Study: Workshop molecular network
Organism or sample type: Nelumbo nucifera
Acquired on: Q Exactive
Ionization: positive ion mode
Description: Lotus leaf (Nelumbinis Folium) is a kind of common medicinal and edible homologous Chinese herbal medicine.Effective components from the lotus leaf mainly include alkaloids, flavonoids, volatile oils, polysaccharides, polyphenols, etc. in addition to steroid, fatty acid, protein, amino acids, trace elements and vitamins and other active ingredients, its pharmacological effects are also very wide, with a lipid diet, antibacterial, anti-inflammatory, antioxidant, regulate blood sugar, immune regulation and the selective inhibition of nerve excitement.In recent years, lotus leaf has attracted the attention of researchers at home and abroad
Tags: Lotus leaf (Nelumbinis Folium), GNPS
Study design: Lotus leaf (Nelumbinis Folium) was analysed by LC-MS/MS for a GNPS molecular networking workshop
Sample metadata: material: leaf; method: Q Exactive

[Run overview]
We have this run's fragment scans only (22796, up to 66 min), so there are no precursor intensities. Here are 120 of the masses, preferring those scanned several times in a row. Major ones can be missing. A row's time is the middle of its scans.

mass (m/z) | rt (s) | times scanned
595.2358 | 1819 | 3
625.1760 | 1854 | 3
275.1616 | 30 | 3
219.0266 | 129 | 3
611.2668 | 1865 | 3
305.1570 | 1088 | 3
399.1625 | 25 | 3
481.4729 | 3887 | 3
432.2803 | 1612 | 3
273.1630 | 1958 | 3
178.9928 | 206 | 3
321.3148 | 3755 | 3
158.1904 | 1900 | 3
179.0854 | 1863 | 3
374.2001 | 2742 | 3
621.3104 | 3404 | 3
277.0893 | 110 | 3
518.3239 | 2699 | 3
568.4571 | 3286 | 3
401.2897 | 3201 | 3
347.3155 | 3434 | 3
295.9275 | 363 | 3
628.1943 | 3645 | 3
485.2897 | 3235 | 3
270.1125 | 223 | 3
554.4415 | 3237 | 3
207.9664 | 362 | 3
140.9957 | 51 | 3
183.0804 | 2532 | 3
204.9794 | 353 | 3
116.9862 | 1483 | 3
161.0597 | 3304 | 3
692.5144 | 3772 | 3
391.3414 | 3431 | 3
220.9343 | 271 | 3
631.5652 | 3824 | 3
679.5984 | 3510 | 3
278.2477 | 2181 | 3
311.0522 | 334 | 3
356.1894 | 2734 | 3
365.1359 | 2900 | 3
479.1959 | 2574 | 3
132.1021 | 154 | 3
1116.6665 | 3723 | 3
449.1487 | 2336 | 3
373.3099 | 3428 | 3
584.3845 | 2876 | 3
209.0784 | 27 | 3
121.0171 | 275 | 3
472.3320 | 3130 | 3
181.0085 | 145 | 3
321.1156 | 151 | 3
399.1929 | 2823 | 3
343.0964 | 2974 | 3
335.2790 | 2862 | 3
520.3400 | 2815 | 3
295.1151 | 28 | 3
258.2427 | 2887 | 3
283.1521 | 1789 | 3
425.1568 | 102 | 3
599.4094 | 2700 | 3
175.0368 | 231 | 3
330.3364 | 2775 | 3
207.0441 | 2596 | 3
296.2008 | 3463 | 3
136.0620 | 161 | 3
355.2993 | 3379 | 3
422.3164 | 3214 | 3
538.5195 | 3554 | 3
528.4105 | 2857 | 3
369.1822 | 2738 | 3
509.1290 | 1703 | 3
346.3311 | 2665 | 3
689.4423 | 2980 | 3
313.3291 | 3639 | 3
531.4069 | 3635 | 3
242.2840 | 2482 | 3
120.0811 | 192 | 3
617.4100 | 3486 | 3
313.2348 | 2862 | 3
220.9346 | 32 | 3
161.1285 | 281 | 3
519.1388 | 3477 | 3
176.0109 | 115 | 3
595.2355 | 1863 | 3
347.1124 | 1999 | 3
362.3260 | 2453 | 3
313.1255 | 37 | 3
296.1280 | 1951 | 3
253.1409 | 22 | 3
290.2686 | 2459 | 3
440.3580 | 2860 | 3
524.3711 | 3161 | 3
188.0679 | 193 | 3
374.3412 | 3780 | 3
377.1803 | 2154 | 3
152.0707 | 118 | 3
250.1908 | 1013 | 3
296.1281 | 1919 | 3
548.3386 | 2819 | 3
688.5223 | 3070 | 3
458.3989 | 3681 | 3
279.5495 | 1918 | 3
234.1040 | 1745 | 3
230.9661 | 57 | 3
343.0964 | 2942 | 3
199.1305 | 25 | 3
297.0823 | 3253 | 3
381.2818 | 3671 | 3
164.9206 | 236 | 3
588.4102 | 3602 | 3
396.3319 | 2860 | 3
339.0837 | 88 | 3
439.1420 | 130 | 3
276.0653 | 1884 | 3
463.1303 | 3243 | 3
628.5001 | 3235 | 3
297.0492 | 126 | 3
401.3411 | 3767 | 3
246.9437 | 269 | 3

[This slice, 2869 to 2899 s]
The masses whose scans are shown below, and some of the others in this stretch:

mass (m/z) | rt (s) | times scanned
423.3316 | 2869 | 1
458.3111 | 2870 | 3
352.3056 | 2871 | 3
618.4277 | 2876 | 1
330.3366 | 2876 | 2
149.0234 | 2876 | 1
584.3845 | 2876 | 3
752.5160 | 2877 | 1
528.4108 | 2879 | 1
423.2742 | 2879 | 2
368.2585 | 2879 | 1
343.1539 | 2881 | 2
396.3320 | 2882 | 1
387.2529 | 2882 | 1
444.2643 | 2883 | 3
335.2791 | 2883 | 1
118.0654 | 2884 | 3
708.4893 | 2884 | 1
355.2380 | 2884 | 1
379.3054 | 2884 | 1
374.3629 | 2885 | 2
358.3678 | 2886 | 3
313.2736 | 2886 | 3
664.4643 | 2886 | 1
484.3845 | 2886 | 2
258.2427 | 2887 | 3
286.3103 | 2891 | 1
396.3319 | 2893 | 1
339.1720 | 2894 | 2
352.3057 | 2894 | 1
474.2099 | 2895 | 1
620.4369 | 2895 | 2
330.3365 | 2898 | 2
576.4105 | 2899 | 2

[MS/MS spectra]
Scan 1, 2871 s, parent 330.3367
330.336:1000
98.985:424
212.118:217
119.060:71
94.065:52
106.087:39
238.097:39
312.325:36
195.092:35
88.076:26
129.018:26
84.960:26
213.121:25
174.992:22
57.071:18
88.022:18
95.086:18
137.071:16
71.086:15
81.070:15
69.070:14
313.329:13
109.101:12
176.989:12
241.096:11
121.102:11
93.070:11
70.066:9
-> Ion formula probably C20H44NO2+. This ion alone may not settle the call.

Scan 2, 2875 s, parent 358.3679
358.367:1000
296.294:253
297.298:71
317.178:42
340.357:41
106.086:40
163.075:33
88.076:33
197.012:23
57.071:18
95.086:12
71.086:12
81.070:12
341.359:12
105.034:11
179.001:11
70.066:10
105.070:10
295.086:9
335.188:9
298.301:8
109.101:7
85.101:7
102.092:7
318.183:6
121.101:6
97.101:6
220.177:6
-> Composition C22H48NO2+; not identified further. (p = 1.00).
Peak assignments: 57.071 C4H9+; 71.086 C5H11+; 81.070 C6H9+; 95.086 C7H11+; 296.294 C19H38NO+; 340.357 C22H46NO+ (loss of H2O); 358.367 precursor

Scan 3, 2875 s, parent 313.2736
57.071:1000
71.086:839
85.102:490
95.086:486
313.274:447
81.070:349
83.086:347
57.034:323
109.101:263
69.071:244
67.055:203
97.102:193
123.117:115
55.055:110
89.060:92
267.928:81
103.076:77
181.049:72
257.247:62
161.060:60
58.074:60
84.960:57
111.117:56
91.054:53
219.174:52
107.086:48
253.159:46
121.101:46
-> Lipid MG 16:0 (C19H38O4, [M+H-H2O]+); chains and positions are not fixed. (p = 0.91).
Peak assignments: 55.055 C4H7+; 57.034 C3H5O+; 57.071 C4H9+; 67.055 C5H7+; 69.071 C5H9+; 71.086 C5H11+; 81.070 C6H9+; 83.086 C6H11+; 85.102 C6H13+; 91.054 C7H7+; 95.086 C7H11+; 97.102 C7H13+; 103.076 C5H11O2+; 107.086 C8H11+; 109.101 C8H13+; 111.117 C8H15+; 121.101 C9H13+; 123.117 C9H15+ (loss of C10H22O3); 313.274 precursor

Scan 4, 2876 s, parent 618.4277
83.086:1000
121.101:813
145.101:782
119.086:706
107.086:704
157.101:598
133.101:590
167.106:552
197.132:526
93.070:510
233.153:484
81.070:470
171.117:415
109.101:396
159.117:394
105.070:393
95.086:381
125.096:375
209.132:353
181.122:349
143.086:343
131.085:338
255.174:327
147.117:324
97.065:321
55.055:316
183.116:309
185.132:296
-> By mass alone: 171.117 C13H15+, 159.117 C12H15+, 157.101 C12H13+, 147.117 C11H15+, 145.101 C11H13+, 143.086 C11H11+, 133.101 C10H13+, 131.085 C10H11+, 125.096 C8H13O+, 121.101 C9H13+, 119.086 C9H11+, 109.101 C8H13+, 107.086 C8H11+, 105.070 C8H9+, 97.065 C6H9O+, 95.086 C7H11+, 93.070 C7H9+, 83.086 C6H11+, 81.070 C6H9+. Candidate ion formulas, none certain: C36H61NO5P+ 0.31.

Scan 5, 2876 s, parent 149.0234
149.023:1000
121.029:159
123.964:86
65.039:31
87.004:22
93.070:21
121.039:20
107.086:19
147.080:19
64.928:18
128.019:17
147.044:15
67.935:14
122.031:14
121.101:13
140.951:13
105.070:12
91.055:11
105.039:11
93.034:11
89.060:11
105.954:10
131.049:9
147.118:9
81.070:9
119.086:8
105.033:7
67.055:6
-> Ion formula probably C8H5O3+. May be an in-source fragment.

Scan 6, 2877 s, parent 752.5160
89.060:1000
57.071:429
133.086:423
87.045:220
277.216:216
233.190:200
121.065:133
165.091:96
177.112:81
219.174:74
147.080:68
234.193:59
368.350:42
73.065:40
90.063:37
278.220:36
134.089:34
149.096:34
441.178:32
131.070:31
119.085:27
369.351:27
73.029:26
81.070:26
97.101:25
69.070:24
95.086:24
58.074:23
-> [M+NH4]+ of C38H70O13, probably CC(C)(C)CC(C)(C)c1ccc(OCCOCCOCCOCCOCCOCCOCCOCCOCCOCCOCCOCCO)cc1. (p = 0.75).
Structure candidates for C38H70O13 [M+NH4]+, most likely first: CC(C)(C)CC(C)(C)c1ccc(OCCOCCOCCOCCOCCOCCOCCOCCOCCOCCOCCOCCO)cc1 75%; CCCCCCCCc1ccc(OCCOCCOCCOCCOCCOCCOCCOCCOCCOCCOCCOCCO)cc1 4%; other 21%
Peak assignments: 57.071 C4H9+ from *C(C)(C)C; 73.065 C4H9O+; 87.045 C4H7O2+; 89.060 C4H9O2+ from *CCOCCO; 121.065 C8H9O+; 133.086 C6H13O3+ from *CCOCCOCCO; 147.080 C10H11O+; 165.091 C10H13O2+; 177.112 C8H17O4+ from *CCOCCOCCOCCO; 219.174 C15H23O+ from *COc1ccc(C(C)(C)CC(C)(C)C)cc1; 233.190 C16H25O+ from *CCOc1ccc(C(C)(C)CC(C)(C)C)cc1; 277.216 C18H29O2+ from *CCOCCOc1ccc(C(C)(C)CC(C)(C)C)cc1

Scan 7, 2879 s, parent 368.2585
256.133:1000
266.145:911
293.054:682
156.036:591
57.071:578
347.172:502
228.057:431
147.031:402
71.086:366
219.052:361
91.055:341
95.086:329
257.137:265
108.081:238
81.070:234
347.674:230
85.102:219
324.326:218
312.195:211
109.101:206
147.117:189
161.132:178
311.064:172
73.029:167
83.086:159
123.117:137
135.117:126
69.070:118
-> Losses from the precursor: C4H8 to 312.195. By mass alone: 161.132 C12H17+, 147.117 C11H15+, 135.117 C10H15+, 123.117 C9H15+, 109.101 C8H13+, 108.081 C7H10N+, 95.086 C7H11+, 91.055 C7H7+, 85.102 C6H13+, 83.086 C6H11+, 81.070 C6H9+, 73.029 C3H5O2+.

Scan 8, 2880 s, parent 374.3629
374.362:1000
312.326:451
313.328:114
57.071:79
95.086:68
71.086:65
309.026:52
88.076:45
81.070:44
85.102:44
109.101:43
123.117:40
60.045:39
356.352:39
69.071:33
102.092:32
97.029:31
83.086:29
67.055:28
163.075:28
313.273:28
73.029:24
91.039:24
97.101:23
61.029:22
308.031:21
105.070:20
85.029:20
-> Ion formula probably C22H48NO3+. (p = 0.84).
Peak assignments: 57.071 C4H9+; 60.045 C2H6NO+; 61.029 C2H5O2+; 67.055 C5H7+; 69.071 C5H9+; 71.086 C5H11+; 73.029 C3H5O2+; 81.070 C6H9+; 83.086 C6H11+; 85.029 C4H5O2+; 85.102 C6H13+; 88.076 C4H10NO+; 91.039 C3H7O3+; 95.086 C7H11+; 97.101 C7H13+; 102.092 C5H12NO+; 105.070 C8H9+; 109.101 C8H13+; 123.117 C9H15+; 312.326 C20H42NO+ (loss of C2H6O2); 356.352 C22H46NO2+ (loss of H2O); 374.362 precursor

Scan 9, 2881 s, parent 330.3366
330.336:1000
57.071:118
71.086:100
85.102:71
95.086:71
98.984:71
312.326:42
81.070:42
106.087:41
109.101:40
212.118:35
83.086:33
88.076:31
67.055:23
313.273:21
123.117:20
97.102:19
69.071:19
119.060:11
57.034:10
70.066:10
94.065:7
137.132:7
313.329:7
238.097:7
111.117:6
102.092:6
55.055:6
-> Composition C20H44NO2+; not identified further. (p = 1.00).
Peak assignments: 55.055 C4H7+; 57.034 C3H5O+; 57.071 C4H9+; 67.055 C5H7+; 69.071 C5H9+; 71.086 C5H11+; 81.070 C6H9+; 83.086 C6H11+; 85.102 C6H13+; 95.086 C7H11+; 97.102 C7H13+; 109.101 C8H13+; 111.117 C8H15+; 123.117 C9H15+; 137.132 C10H17+; 312.326 C20H42NO+ (loss of H2O); 330.336 precursor

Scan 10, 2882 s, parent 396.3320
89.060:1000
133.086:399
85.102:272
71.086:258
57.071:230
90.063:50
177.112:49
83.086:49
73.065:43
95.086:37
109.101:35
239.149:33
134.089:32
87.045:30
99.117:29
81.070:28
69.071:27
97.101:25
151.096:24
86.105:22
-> [M+NH4]+ of C20H42O6; a weak lead is 2-[2-[2-[2-(2-decoxyethoxy)ethoxy]ethoxy]ethoxy]ethanol, CCCCCCCCCCOCCOCCOCCOCCOCCO or something close to it. (p = 0.52). Class: Organooxygen compounds.
Structure candidates for C20H42O6 [M+NH4]+, most likely first: 2-[2-[2-[2-(2-decoxyethoxy)ethoxy]ethoxy]ethoxy]ethanol, CCCCCCCCCCOCCOCCOCCOCCOCCO 17%; other 83%
Peak assignments: 57.071 C4H9+; 71.086 C5H11+; 73.065 C4H9O+; 83.086 C6H11+; 85.102 C6H13+; 89.060 C4H9O2+; 133.086 C6H13O3+; 177.112 C8H17O4+

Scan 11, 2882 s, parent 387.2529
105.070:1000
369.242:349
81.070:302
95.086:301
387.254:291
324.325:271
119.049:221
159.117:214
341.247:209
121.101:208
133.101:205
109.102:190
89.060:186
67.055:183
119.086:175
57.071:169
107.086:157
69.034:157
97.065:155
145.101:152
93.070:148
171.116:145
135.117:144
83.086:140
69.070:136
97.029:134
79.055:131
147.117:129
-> Composition C24H35O4+; not identified further. (p = 1.00).
Peak assignments: 57.071 C4H9+; 67.055 C5H7+; 69.034 C4H5O+; 69.070 C5H9+; 79.055 C6H7+; 81.070 C6H9+; 83.086 C6H11+; 93.070 C7H9+; 95.086 C7H11+; 97.029 C5H5O2+; 97.065 C6H9O+; 105.070 C8H9+; 107.086 C8H11+; 109.102 C8H13+; 119.049 C8H7O+; 119.086 C9H11+; 121.101 C9H13+; 133.101 C10H13+; 135.117 C10H15+; 145.101 C11H13+; 147.117 C11H15+; 159.117 C12H15+; 171.116 C13H15+; 369.242 C24H33O3+ (loss of H2O); 387.254 precursor

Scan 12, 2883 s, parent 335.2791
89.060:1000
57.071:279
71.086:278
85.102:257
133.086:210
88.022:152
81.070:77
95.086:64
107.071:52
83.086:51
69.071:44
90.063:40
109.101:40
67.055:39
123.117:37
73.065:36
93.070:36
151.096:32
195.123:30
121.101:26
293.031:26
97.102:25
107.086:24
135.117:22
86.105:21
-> [M+H]+ of C18H38O5; a weak lead is 2-[2-[2-(2-decoxyethoxy)ethoxy]ethoxy]ethanol, CCCCCCCCCCOCCOCCOCCOCCO or something close to it. (p = 0.67). Class: Organooxygen compounds.
Peak assignments: 57.071 C4H9+; 69.071 C5H9+; 71.086 C5H11+; 81.070 C6H9+; 83.086 C6H11+; 85.102 C6H13+; 95.086 C7H11+; 107.071 C4H11O3+

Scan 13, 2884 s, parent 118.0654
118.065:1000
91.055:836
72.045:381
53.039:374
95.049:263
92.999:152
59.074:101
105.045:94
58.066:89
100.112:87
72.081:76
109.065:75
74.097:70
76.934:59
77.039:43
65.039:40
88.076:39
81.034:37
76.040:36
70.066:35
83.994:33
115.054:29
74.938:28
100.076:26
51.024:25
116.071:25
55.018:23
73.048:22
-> Composition C8H8N+; not identified further. (p = 0.90).
Peak assignments: 53.039 C4H5+ (loss of C4H3N); 65.039 C5H5+ (loss of C3H3N); 77.039 C6H5+ (loss of C2H3N); 91.055 C7H7+ (loss of HCN); 118.065 precursor

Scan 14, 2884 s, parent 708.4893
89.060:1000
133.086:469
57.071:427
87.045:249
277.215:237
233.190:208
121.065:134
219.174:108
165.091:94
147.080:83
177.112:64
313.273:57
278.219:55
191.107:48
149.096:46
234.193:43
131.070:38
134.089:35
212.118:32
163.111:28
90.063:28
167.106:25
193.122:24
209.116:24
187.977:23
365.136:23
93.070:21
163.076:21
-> [M+NH4]+ of C36H66O12, probably Octoxynol-11, CC(C)(C)CC(C)(C)c1ccc(OCCOCCOCCOCCOCCOCCOCCOCCOCCOCCOCCO)cc1. (p = 0.75). Class: Benzene and substituted derivatives.
Structure candidates for C36H66O12 [M+NH4]+, most likely first: Octoxynol-11, CC(C)(C)CC(C)(C)c1ccc(OCCOCCOCCOCCOCCOCCOCCOCCOCCOCCOCCO)cc1 75%; CCCCCCCCc1ccc(OCCOCCOCCOCCOCCOCCOCCOCCOCCOCCOCCO)cc1 3%; other 22%
Peak assignments: 57.071 C4H9+ from *C(C)(C)C; 87.045 C4H7O2+; 89.060 C4H9O2+ from *CCOCCO; 121.065 C8H9O+; 133.086 C6H13O3+ from *CCOCCOCCO; 147.080 C10H11O+; 149.096 C10H13O+; 165.091 C10H13O2+; 177.112 C8H17O4+ from *CCOCCOCCOCCO; 191.107 C12H15O2+; 219.174 C15H23O+ from *COc1ccc(C(C)(C)CC(C)(C)C)cc1; 233.190 C16H25O+ from *CCOc1ccc(C(C)(C)CC(C)(C)C)cc1

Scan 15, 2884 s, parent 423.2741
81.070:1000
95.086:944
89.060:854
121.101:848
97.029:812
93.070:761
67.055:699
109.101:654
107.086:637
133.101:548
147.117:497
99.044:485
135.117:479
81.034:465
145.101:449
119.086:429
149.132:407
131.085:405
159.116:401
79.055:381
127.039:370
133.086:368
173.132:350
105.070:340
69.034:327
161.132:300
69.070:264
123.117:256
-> Composition C24H39O6+; not identified further. (p = 0.94).
Peak assignments: 67.055 C5H7+; 69.034 C4H5O+; 69.070 C5H9+; 79.055 C6H7+; 81.034 C5H5O+; 81.070 C6H9+; 93.070 C7H9+; 95.086 C7H11+; 97.029 C5H5O2+; 99.044 C5H7O2+; 105.070 C8H9+; 107.086 C8H11+; 109.101 C8H13+; 119.086 C9H11+; 121.101 C9H13+; 123.117 C9H15+; 127.039 C6H7O3+; 131.085 C10H11+; 133.101 C10H13+; 135.117 C10H15+; 145.101 C11H13+; 147.117 C11H15+; 149.132 C11H17+; 159.116 C12H15+; 161.132 C12H17+; 173.132 C13H17+

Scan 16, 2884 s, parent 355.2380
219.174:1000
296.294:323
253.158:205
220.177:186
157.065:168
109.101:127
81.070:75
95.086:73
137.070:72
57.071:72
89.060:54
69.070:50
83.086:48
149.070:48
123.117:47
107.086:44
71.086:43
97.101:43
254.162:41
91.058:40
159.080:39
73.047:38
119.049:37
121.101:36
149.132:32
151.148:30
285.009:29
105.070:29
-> Ion formula probably C22H31N2O2+. This spectrum alone may not be enough to confirm it. (p = 0.60).
Structure candidates for C22H30N2O2 [M+H]+, most likely first: 1-[(3,5-ditert-butyl-4-hydroxyphenyl)methyl]-3-phenylurea, CC(C)(C)c1cc(CNC(=O)Nc2ccccc2)cc(C(C)(C)C)c1O 17%; other 83%
Peak assignments: 57.071 C4H9+; 69.070 C5H9+; 71.086 C5H11+; 81.070 C6H9+; 83.086 C6H11+; 95.086 C7H11+; 97.101 C7H13+; 107.086 C8H11+; 109.101 C8H13+; 123.117 C9H15+; 137.070 C7H9N2O+; 149.070 C8H9N2O+; 157.065 C11H9O+ (loss of C11H22N2O); 219.174 C15H23O+ (loss of C7H8N2O); 253.158 C18H21O+ (loss of C4H10N2O)

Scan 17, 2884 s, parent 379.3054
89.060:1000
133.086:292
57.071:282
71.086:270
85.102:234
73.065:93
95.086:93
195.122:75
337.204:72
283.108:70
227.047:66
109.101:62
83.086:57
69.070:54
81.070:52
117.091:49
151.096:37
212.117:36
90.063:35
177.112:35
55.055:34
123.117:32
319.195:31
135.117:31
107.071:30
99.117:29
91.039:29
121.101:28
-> Appears at about the same time as scan 10, and together they fit one molecule, C20H42O6, as [M+NH4]+ there and [M+H]+ here. [M+H]+ of C20H42O6; a weak lead is 2-[2-[2-[2-(2-decoxyethoxy)ethoxy]ethoxy]ethoxy]ethanol, CCCCCCCCCCOCCOCCOCCOCCOCCO or something close to it. (p = 0.59). Class: Organooxygen compounds.
Peak assignments: 57.071 C4H9+; 69.070 C5H9+; 71.086 C5H11+; 73.065 C4H9O+; 81.070 C6H9+; 83.086 C6H11+; 85.102 C6H13+; 89.060 C4H9O2+; 95.086 C7H11+; 109.101 C8H13+; 117.091 C6H13O2+; 133.086 C6H13O3+; 195.122 C8H19O5+ (loss of C12H24O)

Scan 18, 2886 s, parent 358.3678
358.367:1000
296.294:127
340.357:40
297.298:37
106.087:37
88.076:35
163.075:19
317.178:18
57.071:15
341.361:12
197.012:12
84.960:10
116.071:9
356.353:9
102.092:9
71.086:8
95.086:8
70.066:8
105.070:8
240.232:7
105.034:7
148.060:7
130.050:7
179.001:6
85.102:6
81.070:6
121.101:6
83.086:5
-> Composition C22H48NO2+; not identified further. (p = 1.00).
Peak assignments: 57.071 C4H9+; 71.086 C5H11+; 81.070 C6H9+; 83.086 C6H11+; 85.102 C6H13+; 95.086 C7H11+; 121.101 C9H13+; 296.294 C19H38NO+; 340.357 C22H46NO+ (loss of H2O); 358.367 precursor

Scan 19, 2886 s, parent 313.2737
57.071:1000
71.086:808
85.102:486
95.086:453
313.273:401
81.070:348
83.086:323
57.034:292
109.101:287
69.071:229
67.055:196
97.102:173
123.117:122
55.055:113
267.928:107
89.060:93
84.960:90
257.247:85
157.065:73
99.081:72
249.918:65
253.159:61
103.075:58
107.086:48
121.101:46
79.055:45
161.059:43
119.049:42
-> Lipid MG 16:0 (C19H38O4, [M+H-H2O]+); chains and positions are not fixed. (p = 0.90).
Peak assignments: 55.055 C4H7+; 57.034 C3H5O+; 57.071 C4H9+; 67.055 C5H7+; 69.071 C5H9+; 71.086 C5H11+; 79.055 C6H7+; 81.070 C6H9+; 83.086 C6H11+; 85.102 C6H13+; 95.086 C7H11+; 97.102 C7H13+; 99.081 C6H11O+; 103.075 C5H11O2+; 107.086 C8H11+; 109.101 C8H13+; 121.101 C9H13+; 123.117 C9H15+ (loss of C10H22O3); 257.247 C16H33O2+ (loss of C3H4O); 313.273 precursor

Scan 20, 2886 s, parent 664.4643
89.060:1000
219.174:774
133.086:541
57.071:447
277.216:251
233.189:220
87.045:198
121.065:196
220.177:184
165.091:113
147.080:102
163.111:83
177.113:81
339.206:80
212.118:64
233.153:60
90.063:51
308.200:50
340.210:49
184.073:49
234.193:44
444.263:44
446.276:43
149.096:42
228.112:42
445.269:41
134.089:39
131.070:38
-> Ion C34H66NO11+, likely [M+NH4]+ of C34H62O11; structure open. (p = 0.92).
Structure candidates for C34H62O11 [M+NH4]+, most likely first: Oxtoxynol-10, CC(C)(C)CC(C)(C)c1ccc(OCCOCCOCCOCCOCCOCCOCCOCCOCCOCCO)cc1 48%; CCCCCCCCc1ccc(OCCOCCOCCOCCOCCOCCOCCOCCOCCOCCO)cc1 10%; other 42%
Peak assignments: 57.071 C4H9+; 87.045 C4H7O2+; 89.060 C4H9O2+; 121.065 C8H9O+; 133.086 C6H13O3+; 147.080 C10H11O+; 149.096 C10H13O+; 163.111 C11H15O+; 165.091 C10H13O2+; 177.113 C8H17O4+; 219.174 C15H23O+; 233.153 C15H21O2+; 233.189 C16H25O+; 277.216 C18H29O2+; 446.276 C22H40NO8+

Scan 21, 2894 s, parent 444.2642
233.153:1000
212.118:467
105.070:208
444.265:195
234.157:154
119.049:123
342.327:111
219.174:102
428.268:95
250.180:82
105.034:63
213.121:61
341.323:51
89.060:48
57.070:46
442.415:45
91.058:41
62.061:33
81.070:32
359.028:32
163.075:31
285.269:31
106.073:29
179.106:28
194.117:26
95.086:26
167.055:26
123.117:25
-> Candidate ion formulas, none certain: C28H34N3O2+ 0.63. Top candidate: [M+H]+ of C28H33N3O2. Assuming C28H34N3O2+: assigned product ions: 250.180 C15H24NO2+, 233.153 C15H21O2+, 219.174 C15H23O+, 212.118 C13H14N3+, 119.049 C8H7O+, 105.070 C8H9+, 105.034 C7H5O+, 57.070 C4H9+.

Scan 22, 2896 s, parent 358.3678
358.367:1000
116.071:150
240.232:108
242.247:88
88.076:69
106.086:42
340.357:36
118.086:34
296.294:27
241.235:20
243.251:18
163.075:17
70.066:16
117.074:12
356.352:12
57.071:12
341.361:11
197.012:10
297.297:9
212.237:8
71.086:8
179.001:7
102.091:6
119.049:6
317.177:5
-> Composition C22H48NO2+; not identified further.

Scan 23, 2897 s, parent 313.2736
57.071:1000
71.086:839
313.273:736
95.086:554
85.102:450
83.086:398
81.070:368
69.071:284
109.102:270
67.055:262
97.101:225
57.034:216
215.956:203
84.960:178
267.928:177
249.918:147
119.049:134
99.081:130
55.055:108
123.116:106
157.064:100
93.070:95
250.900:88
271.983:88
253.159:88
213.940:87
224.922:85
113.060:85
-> Probably MG 16:0, C19H38O4, as [M+H-H2O]+. (p = 0.88).
Peak assignments: 55.055 C4H7+; 57.034 C3H5O+; 57.071 C4H9+; 67.055 C5H7+; 69.071 C5H9+; 71.086 C5H11+; 81.070 C6H9+; 83.086 C6H11+; 85.102 C6H13+; 93.070 C7H9+; 95.086 C7H11+; 97.101 C7H13+; 99.081 C6H11O+; 109.102 C8H13+; 113.060 C6H9O2+; 123.116 C9H15+ (loss of C10H22O3); 313.273 precursor

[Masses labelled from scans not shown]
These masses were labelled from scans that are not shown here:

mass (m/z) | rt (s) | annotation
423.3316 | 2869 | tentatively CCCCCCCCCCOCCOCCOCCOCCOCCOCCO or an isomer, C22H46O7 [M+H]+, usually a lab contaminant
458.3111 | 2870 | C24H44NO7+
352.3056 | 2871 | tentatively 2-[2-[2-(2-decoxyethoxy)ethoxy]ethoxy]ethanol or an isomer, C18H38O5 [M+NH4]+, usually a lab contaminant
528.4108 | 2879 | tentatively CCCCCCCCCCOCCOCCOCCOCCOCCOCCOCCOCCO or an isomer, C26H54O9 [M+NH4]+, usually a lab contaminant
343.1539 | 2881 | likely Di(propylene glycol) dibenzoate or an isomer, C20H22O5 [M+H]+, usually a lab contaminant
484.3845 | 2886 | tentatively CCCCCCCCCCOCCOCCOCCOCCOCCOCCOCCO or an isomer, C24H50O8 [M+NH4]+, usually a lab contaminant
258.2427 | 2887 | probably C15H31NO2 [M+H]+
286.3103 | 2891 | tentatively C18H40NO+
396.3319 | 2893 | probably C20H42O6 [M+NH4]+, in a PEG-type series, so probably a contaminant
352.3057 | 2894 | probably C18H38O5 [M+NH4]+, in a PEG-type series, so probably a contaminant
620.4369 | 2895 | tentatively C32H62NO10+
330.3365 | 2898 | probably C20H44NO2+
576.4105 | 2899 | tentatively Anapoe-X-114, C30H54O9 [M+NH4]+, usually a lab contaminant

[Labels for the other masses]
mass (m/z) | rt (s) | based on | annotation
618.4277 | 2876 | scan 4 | unassigned
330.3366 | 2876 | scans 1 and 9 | tentatively C20H44NO2+
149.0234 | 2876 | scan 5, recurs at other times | tentatively C8H5O3+ (perhaps background, or a peak's tail)
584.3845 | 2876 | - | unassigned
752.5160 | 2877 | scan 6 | likely CC(C)(C)CC(C)(C)c1ccc(OCCOCCOCCOCCOCCOCCOCCOCCOCCOCCOCCOCCO)cc1, C38H70O13 [M+NH4]+, usually a lab contaminant
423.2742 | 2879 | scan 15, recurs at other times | C24H39O6+ (perhaps background, or a peak's tail)
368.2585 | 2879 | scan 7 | unassigned
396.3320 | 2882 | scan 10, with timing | probably [M+NH4]+ of the molecule that gives 379.3054 (C20H42O6), usually a lab contaminant
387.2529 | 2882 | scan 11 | C24H35O4+
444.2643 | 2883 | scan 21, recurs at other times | unassigned (perhaps background, or a peak's tail)
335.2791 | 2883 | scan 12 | tentatively 2-[2-[2-(2-decoxyethoxy)ethoxy]ethoxy]ethanol or an isomer, C18H38O5 [M+H]+, usually a lab contaminant
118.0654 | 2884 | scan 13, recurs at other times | C8H8N+ (perhaps background, or a peak's tail)
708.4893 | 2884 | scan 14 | likely Octoxynol-11, C36H66O12 [M+NH4]+, usually a lab contaminant
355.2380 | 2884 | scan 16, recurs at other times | tentatively C22H31N2O2+ (perhaps background, or a peak's tail)
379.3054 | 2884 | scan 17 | tentatively 2-[2-[2-[2-(2-decoxyethoxy)ethoxy]ethoxy]ethoxy]ethanol or an isomer, C20H42O6 [M+H]+, usually a lab contaminant
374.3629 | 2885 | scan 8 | tentatively C22H48NO3+
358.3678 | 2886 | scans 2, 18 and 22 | C22H48NO2+
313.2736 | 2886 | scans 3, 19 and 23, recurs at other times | MG 16:0, C19H38O4 [M+H-H2O]+ (perhaps background, or a peak's tail)
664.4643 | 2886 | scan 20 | probably C34H62O11 [M+NH4]+
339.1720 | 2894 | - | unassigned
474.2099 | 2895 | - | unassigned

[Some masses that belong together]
- At 2884 s, 2 masses probably come from one molecule, tentatively 2-[2-[2-[2-(2-decoxyethoxy)ethoxy]ethoxy]ethoxy]ethanol or an isomer (C20H42O6), usually a lab contaminant: 379.3054 [M+H]+ and 396.3320 [M+NH4]+.